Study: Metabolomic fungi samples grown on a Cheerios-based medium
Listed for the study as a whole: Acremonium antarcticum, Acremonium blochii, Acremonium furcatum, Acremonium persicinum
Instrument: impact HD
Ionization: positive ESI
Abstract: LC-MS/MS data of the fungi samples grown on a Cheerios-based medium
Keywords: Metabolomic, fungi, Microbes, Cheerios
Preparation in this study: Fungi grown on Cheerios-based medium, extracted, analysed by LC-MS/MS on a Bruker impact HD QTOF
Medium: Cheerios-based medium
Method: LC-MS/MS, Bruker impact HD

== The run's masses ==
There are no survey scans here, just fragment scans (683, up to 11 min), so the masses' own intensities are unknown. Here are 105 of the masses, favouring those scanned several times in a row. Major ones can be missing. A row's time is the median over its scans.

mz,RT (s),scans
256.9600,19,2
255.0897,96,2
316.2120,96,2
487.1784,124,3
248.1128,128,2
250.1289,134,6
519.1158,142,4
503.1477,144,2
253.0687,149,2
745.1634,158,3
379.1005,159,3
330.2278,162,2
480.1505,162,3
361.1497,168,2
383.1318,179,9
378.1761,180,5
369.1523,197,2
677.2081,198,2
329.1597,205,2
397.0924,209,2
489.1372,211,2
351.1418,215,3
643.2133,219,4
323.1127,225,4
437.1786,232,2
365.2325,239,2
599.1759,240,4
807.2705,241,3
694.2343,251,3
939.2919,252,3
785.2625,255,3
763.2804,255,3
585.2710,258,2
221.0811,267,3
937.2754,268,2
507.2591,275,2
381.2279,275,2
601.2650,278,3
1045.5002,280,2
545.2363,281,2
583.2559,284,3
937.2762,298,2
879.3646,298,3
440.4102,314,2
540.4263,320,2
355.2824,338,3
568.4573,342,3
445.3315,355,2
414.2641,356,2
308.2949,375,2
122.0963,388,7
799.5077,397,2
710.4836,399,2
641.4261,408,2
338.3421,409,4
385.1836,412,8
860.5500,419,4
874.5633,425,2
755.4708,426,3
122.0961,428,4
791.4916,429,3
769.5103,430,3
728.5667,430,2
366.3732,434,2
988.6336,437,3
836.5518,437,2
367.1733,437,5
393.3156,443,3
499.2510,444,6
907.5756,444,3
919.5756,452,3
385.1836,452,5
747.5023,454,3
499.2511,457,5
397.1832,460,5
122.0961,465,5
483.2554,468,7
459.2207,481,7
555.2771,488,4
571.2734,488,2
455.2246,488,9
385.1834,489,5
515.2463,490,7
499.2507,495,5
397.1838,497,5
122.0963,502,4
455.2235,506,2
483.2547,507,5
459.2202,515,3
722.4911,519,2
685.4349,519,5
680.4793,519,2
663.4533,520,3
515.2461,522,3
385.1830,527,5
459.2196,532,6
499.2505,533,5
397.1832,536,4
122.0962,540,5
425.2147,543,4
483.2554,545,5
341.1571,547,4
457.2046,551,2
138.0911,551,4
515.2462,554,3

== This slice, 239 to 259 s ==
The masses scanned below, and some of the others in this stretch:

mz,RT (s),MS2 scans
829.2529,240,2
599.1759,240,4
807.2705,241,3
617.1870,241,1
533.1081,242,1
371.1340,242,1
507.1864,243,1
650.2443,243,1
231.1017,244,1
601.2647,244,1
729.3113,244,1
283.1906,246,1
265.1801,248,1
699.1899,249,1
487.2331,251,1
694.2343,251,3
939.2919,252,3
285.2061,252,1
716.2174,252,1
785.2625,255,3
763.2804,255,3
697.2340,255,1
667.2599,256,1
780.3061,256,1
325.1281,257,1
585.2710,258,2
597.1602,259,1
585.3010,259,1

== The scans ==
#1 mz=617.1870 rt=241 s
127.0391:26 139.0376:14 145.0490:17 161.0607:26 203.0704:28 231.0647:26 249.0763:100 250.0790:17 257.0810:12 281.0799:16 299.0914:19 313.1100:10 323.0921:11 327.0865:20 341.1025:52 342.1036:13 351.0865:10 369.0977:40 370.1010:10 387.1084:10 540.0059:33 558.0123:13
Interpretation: Tentative composition C30H33O14+. Another ion of the same compound would help confirm this. Estimated probability 0.84.
Assigned peaks: 127.0391 = C6H7O3+ | 139.0376 = C7H7O3+ | 145.0490 = C6H9O4+ | 161.0607 = C10H9O2+ | 203.0704 = C12H11O3+ | 231.0647 = C13H11O4+ | 249.0763 = C13H13O5+ | 257.0810 = C15H13O4+ | 281.0799 = C17H13O4+ | 299.0914 = C17H15O5+ | 313.1100 = C11H21O10+ | 323.0921 = C19H15O5+ | 327.0865 = C18H15O6+ | 341.1025 = C19H17O6+ | 351.0865 = C20H15O6+ | 369.0977 = C20H17O7+ | 387.1084 = C20H19O8+

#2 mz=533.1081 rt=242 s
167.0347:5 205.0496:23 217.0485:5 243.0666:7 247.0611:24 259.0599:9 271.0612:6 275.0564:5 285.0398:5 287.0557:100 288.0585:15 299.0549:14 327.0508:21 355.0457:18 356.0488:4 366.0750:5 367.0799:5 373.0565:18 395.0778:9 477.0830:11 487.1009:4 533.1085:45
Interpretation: Tentative composition C28H21O11+. Estimated probability 0.58.
Assigned peaks: 167.0347 = C8H7O4+ | 205.0496 = C11H9O4+ | 217.0485 = C12H9O4+ | 243.0666 = C14H11O4+ | 247.0611 = C13H11O5+ | 259.0599 = C14H11O5+ | 271.0612 = C15H11O5+ | 275.0564 = C14H11O6+ | 285.0398 = C15H9O6+ | 287.0557 = C15H11O6+ | 299.0549 = C16H11O6+ | 327.0508 = C17H11O7+ | 355.0457 = C18H11O8+ | 367.0799 = C20H15O7+ | 373.0565 = C18H13O9+ | 395.0778 = C21H15O8+ | 477.0830 = C25H17O10+ (loss of C3H4O) | 487.1009 = C27H19O9+ (loss of CH2O2) | 533.1085 = C28H21O11+ (precursor)

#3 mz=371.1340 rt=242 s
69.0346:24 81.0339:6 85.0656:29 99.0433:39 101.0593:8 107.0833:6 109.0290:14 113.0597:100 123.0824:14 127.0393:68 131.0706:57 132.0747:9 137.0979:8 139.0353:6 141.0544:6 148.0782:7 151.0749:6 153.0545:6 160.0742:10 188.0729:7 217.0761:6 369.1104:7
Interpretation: Tentative composition C17H23O9+. Estimated probability 0.84.
Assigned peaks: 69.0346 = C4H5O+ | 81.0339 = C5H5O+ | 85.0656 = C5H9O+ | 99.0433 = C5H7O2+ | 101.0593 = C5H9O2+ | 109.0290 = C6H5O2+ | 113.0597 = C6H9O2+ | 127.0393 = C6H7O3+ | 131.0706 = C6H11O3+ | 141.0544 = C7H9O3+ | 151.0749 = C9H11O2+ | 153.0545 = C8H9O3+

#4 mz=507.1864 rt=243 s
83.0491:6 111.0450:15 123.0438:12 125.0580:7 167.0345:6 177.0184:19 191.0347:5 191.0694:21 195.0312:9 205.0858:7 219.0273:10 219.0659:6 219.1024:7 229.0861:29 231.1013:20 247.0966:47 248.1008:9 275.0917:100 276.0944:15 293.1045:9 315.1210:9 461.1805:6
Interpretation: Likely formula C25H30O11 ([M+H]+, ion C25H31O11+). Estimated probability 0.84.
Assigned peaks: 83.0491 = C5H7O+ | 111.0450 = C6H7O2+ | 167.0345 = C8H7O4+ | 177.0184 = C9H5O4+ | 191.0347 = C10H7O4+ | 191.0694 = C11H11O3+ | 205.0858 = C12H13O3+ | 219.0273 = C11H7O5+ | 219.0659 = C12H11O4+ | 219.1024 = C13H15O3+ | 229.0861 = C14H13O3+ | 231.1013 = C14H15O3+ | 247.0966 = C14H15O4+ | 275.0917 = C15H15O5+ | 315.1210 = C18H19O5+ | 461.1805 = C24H29O9+ (loss of CH2O2)

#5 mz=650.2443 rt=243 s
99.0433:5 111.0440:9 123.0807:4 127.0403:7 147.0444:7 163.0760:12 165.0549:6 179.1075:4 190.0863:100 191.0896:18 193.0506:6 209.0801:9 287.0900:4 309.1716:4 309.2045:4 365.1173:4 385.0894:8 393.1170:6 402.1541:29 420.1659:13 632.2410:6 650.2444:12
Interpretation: Candidate ion formulas, none certain: C31H40NO14+ 0.34. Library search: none.

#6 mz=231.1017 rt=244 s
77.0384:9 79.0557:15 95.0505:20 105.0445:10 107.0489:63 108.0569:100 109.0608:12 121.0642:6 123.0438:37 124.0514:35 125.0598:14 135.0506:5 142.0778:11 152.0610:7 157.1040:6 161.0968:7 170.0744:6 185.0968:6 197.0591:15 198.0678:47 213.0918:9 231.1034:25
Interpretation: Ion formula C14H15O3+; adduct and structure open. Estimated probability 1.00. Likely class: Benzene and substituted derivatives.
Assigned peaks: 77.0384 = C6H5+ | 107.0489 = C7H7O+ | 121.0642 = C8H9O+ | 125.0598 = C7H9O2+ | 161.0968 = C11H13O+ (loss of C3H2O2) | 185.0968 = C13H13O+ (loss of CH2O2) | 197.0591 = C13H9O2+ | 213.0918 = C14H13O2+ (loss of H2O) | 231.1034 = C14H15O3+ (precursor)

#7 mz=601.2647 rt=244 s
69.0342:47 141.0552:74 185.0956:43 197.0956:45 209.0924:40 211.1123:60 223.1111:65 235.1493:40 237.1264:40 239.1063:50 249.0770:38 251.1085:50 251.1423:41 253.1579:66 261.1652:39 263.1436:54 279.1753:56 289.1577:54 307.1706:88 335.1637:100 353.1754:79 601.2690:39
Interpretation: Fragments with one fitting formula: 69.0342 C4H5O+. Candidate ion formulas, none certain: C33H37N4O7+ 0.12. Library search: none.

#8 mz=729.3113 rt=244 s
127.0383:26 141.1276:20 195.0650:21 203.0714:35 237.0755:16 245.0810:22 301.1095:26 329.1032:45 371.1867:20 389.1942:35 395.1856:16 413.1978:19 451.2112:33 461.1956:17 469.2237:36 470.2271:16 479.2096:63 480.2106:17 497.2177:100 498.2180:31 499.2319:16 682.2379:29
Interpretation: Candidate ion formulas, none certain: C39H45N4O10+ 0.33. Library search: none.

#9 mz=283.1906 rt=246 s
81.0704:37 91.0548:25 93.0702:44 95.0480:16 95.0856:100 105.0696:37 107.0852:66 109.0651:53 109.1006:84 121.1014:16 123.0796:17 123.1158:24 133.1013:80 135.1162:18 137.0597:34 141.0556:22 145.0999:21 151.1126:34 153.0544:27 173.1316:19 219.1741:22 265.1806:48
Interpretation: Likely formula C16H26O4 ([M+H]+, ion C16H27O4+). Estimated probability 0.91.
Assigned peaks: 81.0704 = C6H9+ | 91.0548 = C7H7+ | 93.0702 = C7H9+ | 95.0480 = C6H7O+ | 95.0856 = C7H11+ | 105.0696 = C8H9+ | 107.0852 = C8H11+ | 109.0651 = C7H9O+ | 109.1006 = C8H13+ | 121.1014 = C9H13+ | 123.1158 = C9H15+ | 133.1013 = C10H13+ | 135.1162 = C10H15+ | 137.0597 = C8H9O2+ | 145.0999 = C11H13+ | 151.1126 = C10H15O+ | 153.0544 = C8H9O3+ | 173.1316 = C13H17+ | 219.1741 = C15H23O+ (loss of CH2O2 + H2O) | 265.1806 = C16H25O3+ (loss of H2O)

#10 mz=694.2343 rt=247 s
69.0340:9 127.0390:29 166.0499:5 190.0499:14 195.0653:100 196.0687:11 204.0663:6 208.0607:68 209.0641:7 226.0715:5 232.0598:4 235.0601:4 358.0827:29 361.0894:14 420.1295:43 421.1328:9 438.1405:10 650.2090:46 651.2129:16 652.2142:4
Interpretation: Candidate ion formulas, none certain: C32H40NO16+ 0.53. Assuming C32H40NO16+: fragments: 650.2090 C30H36NO15+, 438.1405 C20H24NO10+, 420.1295 C20H22NO9+, 361.0894 C18H17O8+, 235.0601 C12H11O5+, 232.0598 C12H10NO4+, 226.0715 C10H12NO5+, 208.0607 C10H10NO4+, 204.0663 C11H10NO3+, 195.0653 C10H11O4+, 190.0499 C10H8NO3+, 166.0499 C8H8NO3+, 127.0390 C6H7O3+, 69.0340 C4H5O+. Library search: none.

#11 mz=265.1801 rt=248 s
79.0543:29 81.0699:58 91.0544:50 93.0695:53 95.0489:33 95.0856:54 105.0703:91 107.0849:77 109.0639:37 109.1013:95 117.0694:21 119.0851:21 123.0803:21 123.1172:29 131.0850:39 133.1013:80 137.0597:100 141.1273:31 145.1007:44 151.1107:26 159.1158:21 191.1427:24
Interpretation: Elutes with scan 9, and the two masses fit one molecule, C16H26O4, as [M+H]+ there and [M+H-H2O]+ here. That would make the ion C16H25O3+.
Assigned peaks: 79.0543 = C6H7+ | 81.0699 = C6H9+ | 91.0544 = C7H7+ | 93.0695 = C7H9+ | 95.0489 = C6H7O+ | 95.0856 = C7H11+ | 105.0703 = C8H9+ | 107.0849 = C8H11+ | 109.0639 = C7H9O+ | 109.1013 = C8H13+ | 117.0694 = C9H9+ | 119.0851 = C9H11+ | 123.1172 = C9H15+ | 131.0850 = C10H11+ | 133.1013 = C10H13+ | 137.0597 = C8H9O2+ | 141.1273 = C9H17O+ | 145.1007 = C11H13+ | 151.1107 = C10H15O+ | 159.1158 = C12H15+ | 191.1427 = C13H19O+ (loss of C3H6O2)

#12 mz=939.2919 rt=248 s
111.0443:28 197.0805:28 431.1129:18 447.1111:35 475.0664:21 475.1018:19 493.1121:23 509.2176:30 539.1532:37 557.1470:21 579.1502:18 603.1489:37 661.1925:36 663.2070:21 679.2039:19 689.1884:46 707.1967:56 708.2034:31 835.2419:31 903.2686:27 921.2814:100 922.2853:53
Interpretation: Losses from the precursor: H2O to 921.2814, 2 H2O to 903.2686. Formula: undetermined. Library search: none.

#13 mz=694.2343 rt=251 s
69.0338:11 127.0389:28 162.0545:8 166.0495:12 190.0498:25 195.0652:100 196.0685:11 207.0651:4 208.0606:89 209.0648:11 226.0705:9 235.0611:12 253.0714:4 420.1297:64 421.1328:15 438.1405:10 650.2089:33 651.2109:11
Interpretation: Candidate ion formulas, none certain: C32H40NO16+ 0.42. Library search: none.

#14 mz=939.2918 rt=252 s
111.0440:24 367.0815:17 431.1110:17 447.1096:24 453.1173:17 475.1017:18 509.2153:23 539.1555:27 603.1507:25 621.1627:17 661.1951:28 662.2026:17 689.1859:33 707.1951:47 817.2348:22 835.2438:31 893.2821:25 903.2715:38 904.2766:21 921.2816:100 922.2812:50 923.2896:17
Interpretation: Losses from the precursor: H2O to 921.2816, 2 H2O to 903.2715, CH2O2 to 893.2821. Formula: undetermined. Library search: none.

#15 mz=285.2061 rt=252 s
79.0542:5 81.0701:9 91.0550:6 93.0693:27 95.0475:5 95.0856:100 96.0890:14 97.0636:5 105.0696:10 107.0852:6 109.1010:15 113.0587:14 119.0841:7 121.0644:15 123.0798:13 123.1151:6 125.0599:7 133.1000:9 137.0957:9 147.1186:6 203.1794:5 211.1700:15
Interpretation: Likely formula C16H28O4 ([M+H]+, ion C16H29O4+). Estimated probability 0.84.
Assigned peaks: 79.0542 = C6H7+ | 81.0701 = C6H9+ | 91.0550 = C7H7+ | 93.0693 = C7H9+ | 95.0856 = C7H11+ | 97.0636 = C6H9O+ | 105.0696 = C8H9+ | 107.0852 = C8H11+ | 109.1010 = C8H13+ | 113.0587 = C6H9O2+ | 119.0841 = C9H11+ | 121.0644 = C8H9O+ | 125.0599 = C7H9O2+ | 133.1000 = C10H13+ | 137.0957 = C9H13O+ | 203.1794 = C15H23+ | 211.1700 = C13H23O2+ (loss of C3H6O2)

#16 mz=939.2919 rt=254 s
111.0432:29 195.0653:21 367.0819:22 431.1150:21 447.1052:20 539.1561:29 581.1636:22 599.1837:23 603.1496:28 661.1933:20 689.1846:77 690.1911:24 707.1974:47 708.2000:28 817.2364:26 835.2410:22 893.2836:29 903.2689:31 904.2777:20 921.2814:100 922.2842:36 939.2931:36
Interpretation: Losses from the precursor: H2O to 921.2814, 2 H2O to 903.2689, CH2O2 to 893.2836. Formula: undetermined. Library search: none.

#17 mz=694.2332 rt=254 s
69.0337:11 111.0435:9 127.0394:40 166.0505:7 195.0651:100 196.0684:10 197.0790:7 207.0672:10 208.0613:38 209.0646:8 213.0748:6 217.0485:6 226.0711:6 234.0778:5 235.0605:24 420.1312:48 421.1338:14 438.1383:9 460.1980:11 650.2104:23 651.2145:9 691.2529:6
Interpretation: Candidate ion formulas, none certain: C32H40NO16+ 0.36. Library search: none.

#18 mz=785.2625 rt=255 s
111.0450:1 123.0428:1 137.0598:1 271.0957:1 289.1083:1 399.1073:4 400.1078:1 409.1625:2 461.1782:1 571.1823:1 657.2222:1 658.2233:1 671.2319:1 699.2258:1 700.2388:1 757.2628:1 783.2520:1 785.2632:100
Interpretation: Losses from the precursor: CO to 757.2628. Fragments with one fitting formula: 111.0450 C6H7O2+. Formula: undetermined. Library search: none.

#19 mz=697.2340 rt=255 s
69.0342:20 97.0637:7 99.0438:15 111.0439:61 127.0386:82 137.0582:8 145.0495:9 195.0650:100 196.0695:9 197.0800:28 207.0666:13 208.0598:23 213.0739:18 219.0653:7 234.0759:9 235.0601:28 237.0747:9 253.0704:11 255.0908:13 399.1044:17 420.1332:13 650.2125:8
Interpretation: Tentative composition C32H41O17+. Estimated probability 0.60.
Assigned peaks: 69.0342 = C4H5O+ | 97.0637 = C6H9O+ | 99.0438 = C5H7O2+ | 111.0439 = C6H7O2+ | 127.0386 = C6H7O3+ | 137.0582 = C8H9O2+ | 145.0495 = C6H9O4+ | 195.0650 = C10H11O4+ | 197.0800 = C10H13O4+ | 213.0739 = C10H13O5+ | 219.0653 = C12H11O4+ | 235.0601 = C12H11O5+ | 237.0747 = C12H13O5+ | 253.0704 = C12H13O6+ | 399.1044 = C21H19O8+

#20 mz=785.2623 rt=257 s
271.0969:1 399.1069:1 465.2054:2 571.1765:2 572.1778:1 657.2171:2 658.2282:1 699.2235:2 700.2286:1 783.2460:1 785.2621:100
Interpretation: Tentative composition C37H46NaO17+. Estimated probability 0.51.
Assigned peaks: 271.0969 = C16H15O4+ | 785.2621 = C37H46NaO17+ (precursor)

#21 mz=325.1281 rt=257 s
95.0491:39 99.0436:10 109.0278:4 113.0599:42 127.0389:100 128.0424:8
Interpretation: Likely formula C16H20O7 ([M+H]+, ion C16H21O7+). Estimated probability 0.95. Likely class: Macrolides and analogues.
Structure candidates for C16H20O7 [M+H]+, most likely first: CC1CC=CC(=O)OC(C)CC(=O)OC(C)C(=O)C=CC(=O)O1 0.42 | CC1CC(=O)OC(C)CC=CC(=O)OC(C)C(=O)C=CC(=O)O1 0.29 | something else 0.29
Assigned peaks: 95.0491 = C6H7O+ | 99.0436 = C5H7O2+ | 109.0278 = C6H5O2+ | 113.0599 = C6H9O2+ | 127.0389 = C6H7O3+

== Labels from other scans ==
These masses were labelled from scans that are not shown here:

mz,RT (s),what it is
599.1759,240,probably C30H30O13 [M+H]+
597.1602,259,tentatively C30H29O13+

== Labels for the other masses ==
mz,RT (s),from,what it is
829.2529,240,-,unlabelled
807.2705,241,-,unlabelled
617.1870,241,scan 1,tentatively C30H33O14+
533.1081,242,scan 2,tentatively C28H21O11+
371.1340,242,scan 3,tentatively C17H23O9+
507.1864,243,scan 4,probably C25H30O11 [M+H]+
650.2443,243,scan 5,unlabelled
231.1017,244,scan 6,C14H15O3+
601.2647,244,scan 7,unlabelled
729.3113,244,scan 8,unlabelled
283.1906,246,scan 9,probably C16H26O4 [M+H]+
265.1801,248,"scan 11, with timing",probably [M+H-H2O]+ of the molecule that gives 283.1906 (C16H26O4)
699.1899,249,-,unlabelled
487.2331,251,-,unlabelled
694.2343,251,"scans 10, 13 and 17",unlabelled
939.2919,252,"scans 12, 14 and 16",unlabelled
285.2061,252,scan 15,probably C16H28O4 [M+H]+
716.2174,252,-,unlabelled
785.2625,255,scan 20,tentatively C37H46NaO17+
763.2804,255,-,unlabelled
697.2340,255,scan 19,tentatively C32H41O17+
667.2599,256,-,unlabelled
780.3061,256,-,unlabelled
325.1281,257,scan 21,probably C16H20O7 [M+H]+
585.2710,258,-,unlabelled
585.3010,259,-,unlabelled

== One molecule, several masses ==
- At 246 s, 2 masses probably come from one molecule, C16H26O4: 283.1906 [M+H]+ and 265.1801 [M+H-H2O]+.